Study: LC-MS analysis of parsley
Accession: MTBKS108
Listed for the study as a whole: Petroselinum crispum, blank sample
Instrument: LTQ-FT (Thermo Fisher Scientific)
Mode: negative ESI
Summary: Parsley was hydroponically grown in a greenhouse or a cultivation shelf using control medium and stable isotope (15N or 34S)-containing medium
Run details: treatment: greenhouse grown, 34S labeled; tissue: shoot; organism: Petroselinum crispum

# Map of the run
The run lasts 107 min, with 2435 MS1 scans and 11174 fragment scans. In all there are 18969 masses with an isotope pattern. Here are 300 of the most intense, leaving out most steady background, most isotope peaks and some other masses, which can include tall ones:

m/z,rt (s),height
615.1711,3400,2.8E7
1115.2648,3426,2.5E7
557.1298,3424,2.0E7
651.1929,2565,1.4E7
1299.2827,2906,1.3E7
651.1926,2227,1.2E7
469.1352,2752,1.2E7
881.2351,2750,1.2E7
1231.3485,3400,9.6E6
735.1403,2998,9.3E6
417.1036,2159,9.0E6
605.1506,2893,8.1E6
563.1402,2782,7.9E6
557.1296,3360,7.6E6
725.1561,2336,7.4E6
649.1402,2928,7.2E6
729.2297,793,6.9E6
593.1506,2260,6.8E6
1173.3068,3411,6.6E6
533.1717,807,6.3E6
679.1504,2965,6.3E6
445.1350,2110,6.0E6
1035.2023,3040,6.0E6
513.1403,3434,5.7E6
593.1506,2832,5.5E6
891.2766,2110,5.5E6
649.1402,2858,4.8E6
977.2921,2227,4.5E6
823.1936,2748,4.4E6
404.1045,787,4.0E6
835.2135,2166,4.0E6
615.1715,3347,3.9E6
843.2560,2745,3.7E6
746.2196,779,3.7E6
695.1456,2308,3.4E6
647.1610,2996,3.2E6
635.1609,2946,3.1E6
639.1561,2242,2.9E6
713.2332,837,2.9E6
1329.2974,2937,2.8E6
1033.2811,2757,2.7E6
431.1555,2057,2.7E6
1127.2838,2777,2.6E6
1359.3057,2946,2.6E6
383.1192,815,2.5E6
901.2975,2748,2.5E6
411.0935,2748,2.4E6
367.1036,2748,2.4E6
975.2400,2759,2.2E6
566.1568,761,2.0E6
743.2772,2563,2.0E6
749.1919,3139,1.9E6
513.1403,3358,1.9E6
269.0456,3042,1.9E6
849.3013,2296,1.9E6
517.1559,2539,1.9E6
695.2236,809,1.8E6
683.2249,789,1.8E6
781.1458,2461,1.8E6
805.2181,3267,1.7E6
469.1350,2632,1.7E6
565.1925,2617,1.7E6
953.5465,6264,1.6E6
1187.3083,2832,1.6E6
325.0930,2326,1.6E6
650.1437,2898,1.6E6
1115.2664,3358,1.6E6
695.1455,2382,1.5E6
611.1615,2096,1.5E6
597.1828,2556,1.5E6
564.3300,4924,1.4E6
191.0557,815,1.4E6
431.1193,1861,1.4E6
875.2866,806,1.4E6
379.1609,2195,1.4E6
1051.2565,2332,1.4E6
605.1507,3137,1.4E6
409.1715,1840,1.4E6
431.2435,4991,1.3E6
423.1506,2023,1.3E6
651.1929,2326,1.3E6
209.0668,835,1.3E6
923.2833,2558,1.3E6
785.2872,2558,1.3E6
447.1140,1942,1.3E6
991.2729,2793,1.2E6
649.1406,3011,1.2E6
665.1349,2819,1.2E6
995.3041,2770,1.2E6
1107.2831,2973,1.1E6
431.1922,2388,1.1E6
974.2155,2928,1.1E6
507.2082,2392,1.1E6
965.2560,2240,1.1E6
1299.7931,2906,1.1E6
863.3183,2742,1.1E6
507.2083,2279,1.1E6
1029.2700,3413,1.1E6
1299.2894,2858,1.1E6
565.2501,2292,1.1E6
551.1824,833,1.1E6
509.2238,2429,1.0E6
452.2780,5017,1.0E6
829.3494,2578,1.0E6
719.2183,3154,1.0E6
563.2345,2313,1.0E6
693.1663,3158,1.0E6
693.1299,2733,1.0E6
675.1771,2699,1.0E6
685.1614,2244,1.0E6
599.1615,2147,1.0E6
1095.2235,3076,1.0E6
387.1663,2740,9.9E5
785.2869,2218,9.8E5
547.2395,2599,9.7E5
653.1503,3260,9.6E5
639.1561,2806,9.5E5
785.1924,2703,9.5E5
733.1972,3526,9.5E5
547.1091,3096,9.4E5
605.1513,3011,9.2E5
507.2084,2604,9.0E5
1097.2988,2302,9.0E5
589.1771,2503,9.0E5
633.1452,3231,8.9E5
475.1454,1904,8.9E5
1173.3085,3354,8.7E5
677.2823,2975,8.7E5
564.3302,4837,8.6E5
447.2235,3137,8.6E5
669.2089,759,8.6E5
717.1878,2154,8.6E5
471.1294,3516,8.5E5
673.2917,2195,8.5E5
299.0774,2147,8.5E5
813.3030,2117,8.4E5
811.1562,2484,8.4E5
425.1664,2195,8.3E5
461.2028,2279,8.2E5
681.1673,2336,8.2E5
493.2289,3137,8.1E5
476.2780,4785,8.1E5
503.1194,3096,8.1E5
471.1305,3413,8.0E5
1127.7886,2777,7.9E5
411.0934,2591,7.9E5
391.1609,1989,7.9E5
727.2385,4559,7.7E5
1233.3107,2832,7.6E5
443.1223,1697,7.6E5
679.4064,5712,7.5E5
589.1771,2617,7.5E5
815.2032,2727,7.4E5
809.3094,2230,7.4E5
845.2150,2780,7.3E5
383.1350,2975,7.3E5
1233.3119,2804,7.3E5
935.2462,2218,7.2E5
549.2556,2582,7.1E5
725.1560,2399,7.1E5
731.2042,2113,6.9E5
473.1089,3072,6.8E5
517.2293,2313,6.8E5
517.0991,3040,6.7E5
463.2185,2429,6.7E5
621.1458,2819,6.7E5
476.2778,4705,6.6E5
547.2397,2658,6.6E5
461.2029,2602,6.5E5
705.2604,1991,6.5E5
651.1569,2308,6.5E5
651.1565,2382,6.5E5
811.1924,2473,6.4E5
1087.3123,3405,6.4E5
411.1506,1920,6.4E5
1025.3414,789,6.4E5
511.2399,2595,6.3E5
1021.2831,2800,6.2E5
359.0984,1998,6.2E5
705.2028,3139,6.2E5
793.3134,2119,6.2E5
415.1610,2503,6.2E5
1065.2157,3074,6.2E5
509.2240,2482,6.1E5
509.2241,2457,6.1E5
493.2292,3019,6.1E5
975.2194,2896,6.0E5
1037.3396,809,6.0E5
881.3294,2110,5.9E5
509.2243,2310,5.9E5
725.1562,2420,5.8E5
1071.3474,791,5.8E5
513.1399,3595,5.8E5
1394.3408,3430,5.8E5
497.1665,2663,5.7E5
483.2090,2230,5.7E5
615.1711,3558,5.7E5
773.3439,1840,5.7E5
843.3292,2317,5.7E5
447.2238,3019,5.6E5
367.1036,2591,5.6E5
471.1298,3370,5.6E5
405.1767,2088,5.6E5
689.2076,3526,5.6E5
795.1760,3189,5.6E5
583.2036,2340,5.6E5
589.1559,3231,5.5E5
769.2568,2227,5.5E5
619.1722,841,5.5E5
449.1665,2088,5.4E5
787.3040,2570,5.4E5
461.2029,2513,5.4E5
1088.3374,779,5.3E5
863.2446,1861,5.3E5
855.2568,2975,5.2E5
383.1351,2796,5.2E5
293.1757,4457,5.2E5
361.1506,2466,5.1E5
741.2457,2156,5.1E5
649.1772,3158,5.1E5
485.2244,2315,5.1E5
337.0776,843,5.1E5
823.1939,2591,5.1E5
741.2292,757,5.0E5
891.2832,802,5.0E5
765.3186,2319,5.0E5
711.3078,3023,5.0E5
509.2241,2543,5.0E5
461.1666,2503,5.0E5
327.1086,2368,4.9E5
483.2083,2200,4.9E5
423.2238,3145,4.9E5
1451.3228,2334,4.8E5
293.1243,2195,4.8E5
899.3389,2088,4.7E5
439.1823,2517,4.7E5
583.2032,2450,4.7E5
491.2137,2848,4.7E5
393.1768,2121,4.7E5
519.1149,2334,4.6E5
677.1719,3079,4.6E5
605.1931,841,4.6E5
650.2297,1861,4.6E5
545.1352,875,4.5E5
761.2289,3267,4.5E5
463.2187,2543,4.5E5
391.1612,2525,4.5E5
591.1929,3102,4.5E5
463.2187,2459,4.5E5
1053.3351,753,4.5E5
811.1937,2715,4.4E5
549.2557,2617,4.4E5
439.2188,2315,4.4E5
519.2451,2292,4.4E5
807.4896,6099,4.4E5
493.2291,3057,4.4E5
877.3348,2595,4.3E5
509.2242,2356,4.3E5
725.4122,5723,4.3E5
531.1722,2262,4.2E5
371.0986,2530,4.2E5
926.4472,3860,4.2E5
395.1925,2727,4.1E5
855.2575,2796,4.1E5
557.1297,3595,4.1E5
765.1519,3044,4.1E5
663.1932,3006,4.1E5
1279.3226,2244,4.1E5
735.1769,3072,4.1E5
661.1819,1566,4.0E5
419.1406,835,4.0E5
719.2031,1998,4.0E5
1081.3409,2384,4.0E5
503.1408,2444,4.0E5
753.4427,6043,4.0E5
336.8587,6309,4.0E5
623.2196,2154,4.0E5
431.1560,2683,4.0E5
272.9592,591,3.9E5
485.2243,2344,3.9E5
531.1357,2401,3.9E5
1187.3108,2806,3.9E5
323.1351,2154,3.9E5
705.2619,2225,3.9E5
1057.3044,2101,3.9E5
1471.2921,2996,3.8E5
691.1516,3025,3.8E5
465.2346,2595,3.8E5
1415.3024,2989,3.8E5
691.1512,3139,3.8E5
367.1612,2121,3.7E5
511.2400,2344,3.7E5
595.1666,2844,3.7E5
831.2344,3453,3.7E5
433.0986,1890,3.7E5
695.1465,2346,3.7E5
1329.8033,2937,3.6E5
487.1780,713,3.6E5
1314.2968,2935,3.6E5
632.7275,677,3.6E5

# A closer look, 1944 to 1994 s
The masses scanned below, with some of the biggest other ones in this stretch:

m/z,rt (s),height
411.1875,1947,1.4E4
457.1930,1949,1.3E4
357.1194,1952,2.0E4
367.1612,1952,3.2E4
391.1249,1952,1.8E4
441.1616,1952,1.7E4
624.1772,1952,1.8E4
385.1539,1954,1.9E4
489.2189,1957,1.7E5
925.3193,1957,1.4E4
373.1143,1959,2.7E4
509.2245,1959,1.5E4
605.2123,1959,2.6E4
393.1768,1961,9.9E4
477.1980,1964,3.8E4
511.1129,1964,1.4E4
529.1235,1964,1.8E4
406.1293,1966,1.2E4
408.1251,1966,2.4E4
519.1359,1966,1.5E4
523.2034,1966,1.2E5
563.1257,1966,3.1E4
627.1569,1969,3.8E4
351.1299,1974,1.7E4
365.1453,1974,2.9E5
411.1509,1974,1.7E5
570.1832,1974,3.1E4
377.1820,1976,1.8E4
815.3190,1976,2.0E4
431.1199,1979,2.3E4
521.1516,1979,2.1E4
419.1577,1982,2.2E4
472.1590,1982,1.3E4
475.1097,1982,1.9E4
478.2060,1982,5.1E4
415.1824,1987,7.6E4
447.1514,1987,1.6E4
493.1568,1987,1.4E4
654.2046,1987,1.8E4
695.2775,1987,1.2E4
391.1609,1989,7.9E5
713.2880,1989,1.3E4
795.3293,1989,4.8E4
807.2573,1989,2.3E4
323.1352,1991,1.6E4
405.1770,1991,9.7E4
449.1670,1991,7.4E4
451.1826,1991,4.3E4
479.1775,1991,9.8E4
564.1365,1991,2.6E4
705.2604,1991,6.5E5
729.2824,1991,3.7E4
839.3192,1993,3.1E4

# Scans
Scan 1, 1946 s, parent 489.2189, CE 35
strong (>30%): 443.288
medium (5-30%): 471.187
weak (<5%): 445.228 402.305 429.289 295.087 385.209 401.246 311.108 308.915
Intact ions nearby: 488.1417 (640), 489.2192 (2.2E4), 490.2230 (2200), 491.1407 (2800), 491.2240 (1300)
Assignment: Ion formula C25H29N8OS-; adduct and structure open. This scan alone may not settle the call. Some main peaks are unassigned, so the spectrum may be mixed.

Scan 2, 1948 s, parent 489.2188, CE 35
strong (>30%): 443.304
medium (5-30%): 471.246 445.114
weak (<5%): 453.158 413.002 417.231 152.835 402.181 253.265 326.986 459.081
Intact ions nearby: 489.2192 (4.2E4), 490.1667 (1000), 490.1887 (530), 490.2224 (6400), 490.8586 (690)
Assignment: Ion formula C25H29N8OS-; adduct and structure open. This scan alone may not settle the call. Some main peaks are unassigned, so the spectrum may be mixed.

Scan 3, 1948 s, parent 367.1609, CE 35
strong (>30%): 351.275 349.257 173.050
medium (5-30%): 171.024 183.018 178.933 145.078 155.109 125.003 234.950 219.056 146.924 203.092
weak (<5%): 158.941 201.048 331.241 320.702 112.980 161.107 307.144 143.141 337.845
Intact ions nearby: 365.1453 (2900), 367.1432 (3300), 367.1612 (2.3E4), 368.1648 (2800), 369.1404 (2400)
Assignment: Best ion formula, uncertain: C15H27O10-. Some main peaks are unassigned, so the spectrum may be mixed.

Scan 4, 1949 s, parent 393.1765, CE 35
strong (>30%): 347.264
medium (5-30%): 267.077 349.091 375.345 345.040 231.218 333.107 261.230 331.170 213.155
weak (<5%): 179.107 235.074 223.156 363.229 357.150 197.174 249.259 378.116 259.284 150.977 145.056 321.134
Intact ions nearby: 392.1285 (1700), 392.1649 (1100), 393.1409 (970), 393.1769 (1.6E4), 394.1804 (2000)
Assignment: Best ion formula, uncertain: C17H29O10-. This scan alone may not settle the call. Some main peaks are unassigned, so the spectrum may be mixed.

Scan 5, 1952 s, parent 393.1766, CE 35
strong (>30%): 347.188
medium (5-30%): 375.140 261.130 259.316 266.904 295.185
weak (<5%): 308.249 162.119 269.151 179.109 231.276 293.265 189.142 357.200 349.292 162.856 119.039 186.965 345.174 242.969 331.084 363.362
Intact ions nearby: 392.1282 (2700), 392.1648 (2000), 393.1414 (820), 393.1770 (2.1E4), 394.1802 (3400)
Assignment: Best ion formula, uncertain: C17H29O10-. This scan alone may not settle the call. Some main peaks are unassigned, so the spectrum may be mixed.

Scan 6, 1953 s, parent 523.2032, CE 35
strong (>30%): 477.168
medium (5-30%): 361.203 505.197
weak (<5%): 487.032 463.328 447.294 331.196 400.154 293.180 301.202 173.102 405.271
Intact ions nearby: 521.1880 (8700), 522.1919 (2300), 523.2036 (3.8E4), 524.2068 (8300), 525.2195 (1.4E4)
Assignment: Ion formula C22H35O14-; adduct and structure open. This scan alone may not settle the call. Some main peaks are unassigned, so the spectrum may be mixed.

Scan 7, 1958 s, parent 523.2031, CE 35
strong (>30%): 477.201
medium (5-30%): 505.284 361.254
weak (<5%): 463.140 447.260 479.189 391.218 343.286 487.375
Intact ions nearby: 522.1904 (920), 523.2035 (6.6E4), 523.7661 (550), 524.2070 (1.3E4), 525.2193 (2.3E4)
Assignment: Ion formula C22H35O14-; adduct and structure open. This scan alone may not settle the call.

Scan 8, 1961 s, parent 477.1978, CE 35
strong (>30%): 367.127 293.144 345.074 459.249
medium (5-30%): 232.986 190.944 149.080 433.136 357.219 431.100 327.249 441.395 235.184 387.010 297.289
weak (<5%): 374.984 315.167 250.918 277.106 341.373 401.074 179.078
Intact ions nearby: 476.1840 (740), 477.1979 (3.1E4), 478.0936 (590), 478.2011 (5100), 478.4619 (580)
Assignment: Best ion formula, uncertain: C21H33O12-. This ion alone may not settle the call.

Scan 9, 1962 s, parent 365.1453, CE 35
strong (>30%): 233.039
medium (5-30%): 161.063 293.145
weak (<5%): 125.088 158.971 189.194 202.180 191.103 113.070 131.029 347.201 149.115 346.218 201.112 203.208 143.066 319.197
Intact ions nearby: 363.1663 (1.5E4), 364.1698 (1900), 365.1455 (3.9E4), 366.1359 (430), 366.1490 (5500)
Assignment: Ion formula C15H25O10-; adduct and structure open. This scan alone may not settle the call. Some main peaks are unassigned, so the spectrum may be mixed.

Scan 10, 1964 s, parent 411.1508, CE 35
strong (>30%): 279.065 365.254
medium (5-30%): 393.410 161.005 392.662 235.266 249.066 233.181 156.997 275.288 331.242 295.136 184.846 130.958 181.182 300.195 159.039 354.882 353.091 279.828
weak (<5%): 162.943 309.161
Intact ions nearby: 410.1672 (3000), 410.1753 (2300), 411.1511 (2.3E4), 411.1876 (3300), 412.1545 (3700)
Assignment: Ion formula C16H27O12-; adduct and structure open. This ion alone may not settle the call. Some main peaks are unassigned, so the spectrum may be mixed.

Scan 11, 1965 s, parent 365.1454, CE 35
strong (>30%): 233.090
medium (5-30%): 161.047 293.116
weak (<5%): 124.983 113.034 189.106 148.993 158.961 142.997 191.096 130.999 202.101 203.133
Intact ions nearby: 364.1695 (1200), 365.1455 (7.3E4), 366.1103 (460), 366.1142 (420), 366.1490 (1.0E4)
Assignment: Best ion formula, uncertain: C15H25O10-. This ion alone may not settle the call. Some main peaks are unassigned, so the spectrum may be mixed.

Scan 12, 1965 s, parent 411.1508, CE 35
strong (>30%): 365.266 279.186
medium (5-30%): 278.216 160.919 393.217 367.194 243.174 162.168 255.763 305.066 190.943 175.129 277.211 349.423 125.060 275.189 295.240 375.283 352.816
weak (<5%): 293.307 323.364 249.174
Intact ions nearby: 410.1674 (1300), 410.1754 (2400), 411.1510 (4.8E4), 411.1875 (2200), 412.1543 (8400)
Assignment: Ion formula C16H27O12-; adduct and structure open. This ion alone may not settle the call. Some main peaks are unassigned, so the spectrum may be mixed.

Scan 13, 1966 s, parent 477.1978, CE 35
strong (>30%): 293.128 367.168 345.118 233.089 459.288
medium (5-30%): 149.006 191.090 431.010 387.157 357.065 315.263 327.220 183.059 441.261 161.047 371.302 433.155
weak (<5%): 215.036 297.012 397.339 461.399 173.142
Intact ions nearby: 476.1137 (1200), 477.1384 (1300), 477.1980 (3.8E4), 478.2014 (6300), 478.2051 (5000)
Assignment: Best ion formula, uncertain: C21H33O12-. This ion alone may not settle the call. Some main peaks are unassigned, so the spectrum may be mixed.

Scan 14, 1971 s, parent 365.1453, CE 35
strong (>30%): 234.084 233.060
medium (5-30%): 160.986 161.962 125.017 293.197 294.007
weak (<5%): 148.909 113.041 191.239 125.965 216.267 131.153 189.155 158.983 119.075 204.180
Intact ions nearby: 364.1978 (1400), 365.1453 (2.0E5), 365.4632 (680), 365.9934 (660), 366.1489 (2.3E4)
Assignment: Best ion formula, uncertain: C15H25O10-. This ion alone may not settle the call. Some main peaks are unassigned, so the spectrum may be mixed.

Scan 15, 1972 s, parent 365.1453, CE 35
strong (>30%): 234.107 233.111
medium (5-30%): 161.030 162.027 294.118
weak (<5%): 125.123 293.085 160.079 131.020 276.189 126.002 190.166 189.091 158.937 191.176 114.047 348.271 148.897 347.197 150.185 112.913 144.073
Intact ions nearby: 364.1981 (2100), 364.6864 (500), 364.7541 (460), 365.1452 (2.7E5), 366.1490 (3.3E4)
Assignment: Ion formula C15H25O10-; adduct and structure open. This scan alone may not settle the call. Some main peaks are unassigned, so the spectrum may be mixed.

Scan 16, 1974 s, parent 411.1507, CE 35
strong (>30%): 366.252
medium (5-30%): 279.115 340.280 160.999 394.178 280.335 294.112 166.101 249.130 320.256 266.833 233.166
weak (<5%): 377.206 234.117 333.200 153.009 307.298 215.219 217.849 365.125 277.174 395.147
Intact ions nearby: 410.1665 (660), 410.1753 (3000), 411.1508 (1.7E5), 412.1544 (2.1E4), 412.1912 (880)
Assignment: Ion formula C16H27O12-; adduct and structure open. This ion alone may not settle the call. Some main peaks are unassigned, so the spectrum may be mixed.

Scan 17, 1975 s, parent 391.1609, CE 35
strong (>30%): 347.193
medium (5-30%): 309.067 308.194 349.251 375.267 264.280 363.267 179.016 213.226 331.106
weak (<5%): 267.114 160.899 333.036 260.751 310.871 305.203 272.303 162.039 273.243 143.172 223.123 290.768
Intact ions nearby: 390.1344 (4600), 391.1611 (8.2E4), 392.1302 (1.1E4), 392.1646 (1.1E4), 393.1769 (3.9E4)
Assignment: Best ion formula, uncertain: C17H27O10-. This scan alone may not settle the call. Some main peaks are unassigned, so the spectrum may be mixed.

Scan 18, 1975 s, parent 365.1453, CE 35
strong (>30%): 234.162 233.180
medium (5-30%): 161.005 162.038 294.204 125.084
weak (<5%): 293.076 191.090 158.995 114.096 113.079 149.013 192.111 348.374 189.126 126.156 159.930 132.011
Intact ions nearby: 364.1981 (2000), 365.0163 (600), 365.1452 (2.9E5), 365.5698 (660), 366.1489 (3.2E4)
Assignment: Best ion formula, uncertain: C15H25O10-. This ion alone may not settle the call. Some main peaks are unassigned, so the spectrum may be mixed.

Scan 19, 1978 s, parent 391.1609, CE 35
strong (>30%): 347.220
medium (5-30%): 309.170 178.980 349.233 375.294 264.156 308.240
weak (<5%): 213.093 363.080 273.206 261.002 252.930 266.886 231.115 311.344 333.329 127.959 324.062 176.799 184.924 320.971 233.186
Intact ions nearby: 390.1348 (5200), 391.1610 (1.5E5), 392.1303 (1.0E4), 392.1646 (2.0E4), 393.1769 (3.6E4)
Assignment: Best ion formula, uncertain: C17H27O10-. This scan alone may not settle the call. Some main peaks are unassigned, so the spectrum may be mixed.

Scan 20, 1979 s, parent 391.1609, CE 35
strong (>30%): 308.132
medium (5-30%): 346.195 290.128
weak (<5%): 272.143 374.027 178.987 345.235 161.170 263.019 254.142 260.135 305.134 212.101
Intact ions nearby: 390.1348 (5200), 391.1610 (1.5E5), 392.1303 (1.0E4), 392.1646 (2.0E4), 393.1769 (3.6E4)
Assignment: Best ion formula, uncertain: C17H27O10-. This scan alone may not settle the call. Some main peaks are unassigned, so the spectrum may be mixed.

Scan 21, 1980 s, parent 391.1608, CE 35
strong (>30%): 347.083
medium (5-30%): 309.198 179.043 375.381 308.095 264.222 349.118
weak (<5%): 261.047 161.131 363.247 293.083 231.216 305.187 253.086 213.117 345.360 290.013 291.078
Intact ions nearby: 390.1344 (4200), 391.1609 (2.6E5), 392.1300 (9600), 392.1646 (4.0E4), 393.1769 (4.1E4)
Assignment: Best ion formula, uncertain: C17H27O10-. This scan alone may not settle the call. Some main peaks are unassigned, so the spectrum may be mixed.

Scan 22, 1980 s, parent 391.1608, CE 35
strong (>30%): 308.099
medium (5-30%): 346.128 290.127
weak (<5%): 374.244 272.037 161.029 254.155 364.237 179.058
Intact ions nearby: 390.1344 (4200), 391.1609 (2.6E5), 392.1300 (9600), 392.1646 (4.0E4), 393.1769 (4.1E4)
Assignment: Best ion formula, uncertain: C17H27O10-. This scan alone may not settle the call. Some main peaks are unassigned, so the spectrum may be mixed.

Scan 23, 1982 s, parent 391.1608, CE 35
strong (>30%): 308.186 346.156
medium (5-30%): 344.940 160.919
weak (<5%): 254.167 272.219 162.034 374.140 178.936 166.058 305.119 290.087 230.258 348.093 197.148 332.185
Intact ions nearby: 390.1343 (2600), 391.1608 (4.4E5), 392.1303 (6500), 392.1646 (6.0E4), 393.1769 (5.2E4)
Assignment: Best ion formula, uncertain: C17H27O10-. This scan alone may not settle the call. Some main peaks are unassigned, so the spectrum may be mixed.

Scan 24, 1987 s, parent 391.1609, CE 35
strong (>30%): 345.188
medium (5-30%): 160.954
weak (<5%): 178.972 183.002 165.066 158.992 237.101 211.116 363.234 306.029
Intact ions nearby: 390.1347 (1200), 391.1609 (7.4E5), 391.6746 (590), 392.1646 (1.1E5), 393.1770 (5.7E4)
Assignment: Best ion formula, uncertain: C17H27O10-. This scan alone may not settle the call. Some main peaks are unassigned, so the spectrum may be mixed.

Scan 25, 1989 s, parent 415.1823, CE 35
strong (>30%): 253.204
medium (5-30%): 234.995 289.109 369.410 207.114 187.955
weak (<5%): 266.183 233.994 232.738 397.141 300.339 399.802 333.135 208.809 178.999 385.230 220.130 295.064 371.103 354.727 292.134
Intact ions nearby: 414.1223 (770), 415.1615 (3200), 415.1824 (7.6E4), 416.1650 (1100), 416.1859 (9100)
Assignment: Ranked ion formulas (unconfirmed): C17H27N4O8-, score 0.11. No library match.

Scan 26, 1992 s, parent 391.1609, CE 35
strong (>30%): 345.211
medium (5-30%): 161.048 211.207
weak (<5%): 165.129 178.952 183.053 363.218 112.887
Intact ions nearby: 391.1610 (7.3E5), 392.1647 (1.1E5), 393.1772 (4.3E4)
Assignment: Best ion formula, uncertain: C17H27O10-. This scan alone may not settle the call. Some main peaks are unassigned, so the spectrum may be mixed.

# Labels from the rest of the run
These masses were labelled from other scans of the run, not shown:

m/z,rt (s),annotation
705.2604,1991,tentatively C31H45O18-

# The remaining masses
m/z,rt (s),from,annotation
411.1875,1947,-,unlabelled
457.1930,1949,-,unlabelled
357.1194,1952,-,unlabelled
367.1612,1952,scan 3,tentatively C15H27O10- (the spectrum may be mixed)
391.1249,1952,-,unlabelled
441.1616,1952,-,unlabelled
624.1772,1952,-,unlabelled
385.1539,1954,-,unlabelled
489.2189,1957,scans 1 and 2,probably C25H29N8OS- (the spectrum may be mixed)
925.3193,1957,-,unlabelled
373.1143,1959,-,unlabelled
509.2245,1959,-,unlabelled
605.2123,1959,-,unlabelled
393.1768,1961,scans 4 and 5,tentatively C17H29O10- (the spectrum may be mixed)
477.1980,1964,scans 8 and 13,tentatively C21H33O12-
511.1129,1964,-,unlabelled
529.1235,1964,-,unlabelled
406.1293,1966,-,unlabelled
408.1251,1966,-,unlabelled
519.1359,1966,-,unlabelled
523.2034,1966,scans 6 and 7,probably C22H35O14- (the spectrum may be mixed)
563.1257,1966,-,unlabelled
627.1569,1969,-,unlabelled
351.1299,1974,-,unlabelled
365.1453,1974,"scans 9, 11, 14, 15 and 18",probably C15H25O10- (the spectrum may be mixed)
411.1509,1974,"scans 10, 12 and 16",probably C16H27O12- (the spectrum may be mixed)
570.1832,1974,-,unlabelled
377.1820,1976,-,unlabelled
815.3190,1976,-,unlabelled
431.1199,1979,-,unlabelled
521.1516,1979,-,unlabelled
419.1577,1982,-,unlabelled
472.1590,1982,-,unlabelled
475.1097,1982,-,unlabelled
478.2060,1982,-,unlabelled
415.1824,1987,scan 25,unlabelled
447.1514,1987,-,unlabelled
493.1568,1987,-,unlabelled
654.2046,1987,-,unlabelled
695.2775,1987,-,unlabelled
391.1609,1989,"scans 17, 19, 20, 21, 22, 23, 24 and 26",tentatively C17H27O10- (the spectrum may be mixed)
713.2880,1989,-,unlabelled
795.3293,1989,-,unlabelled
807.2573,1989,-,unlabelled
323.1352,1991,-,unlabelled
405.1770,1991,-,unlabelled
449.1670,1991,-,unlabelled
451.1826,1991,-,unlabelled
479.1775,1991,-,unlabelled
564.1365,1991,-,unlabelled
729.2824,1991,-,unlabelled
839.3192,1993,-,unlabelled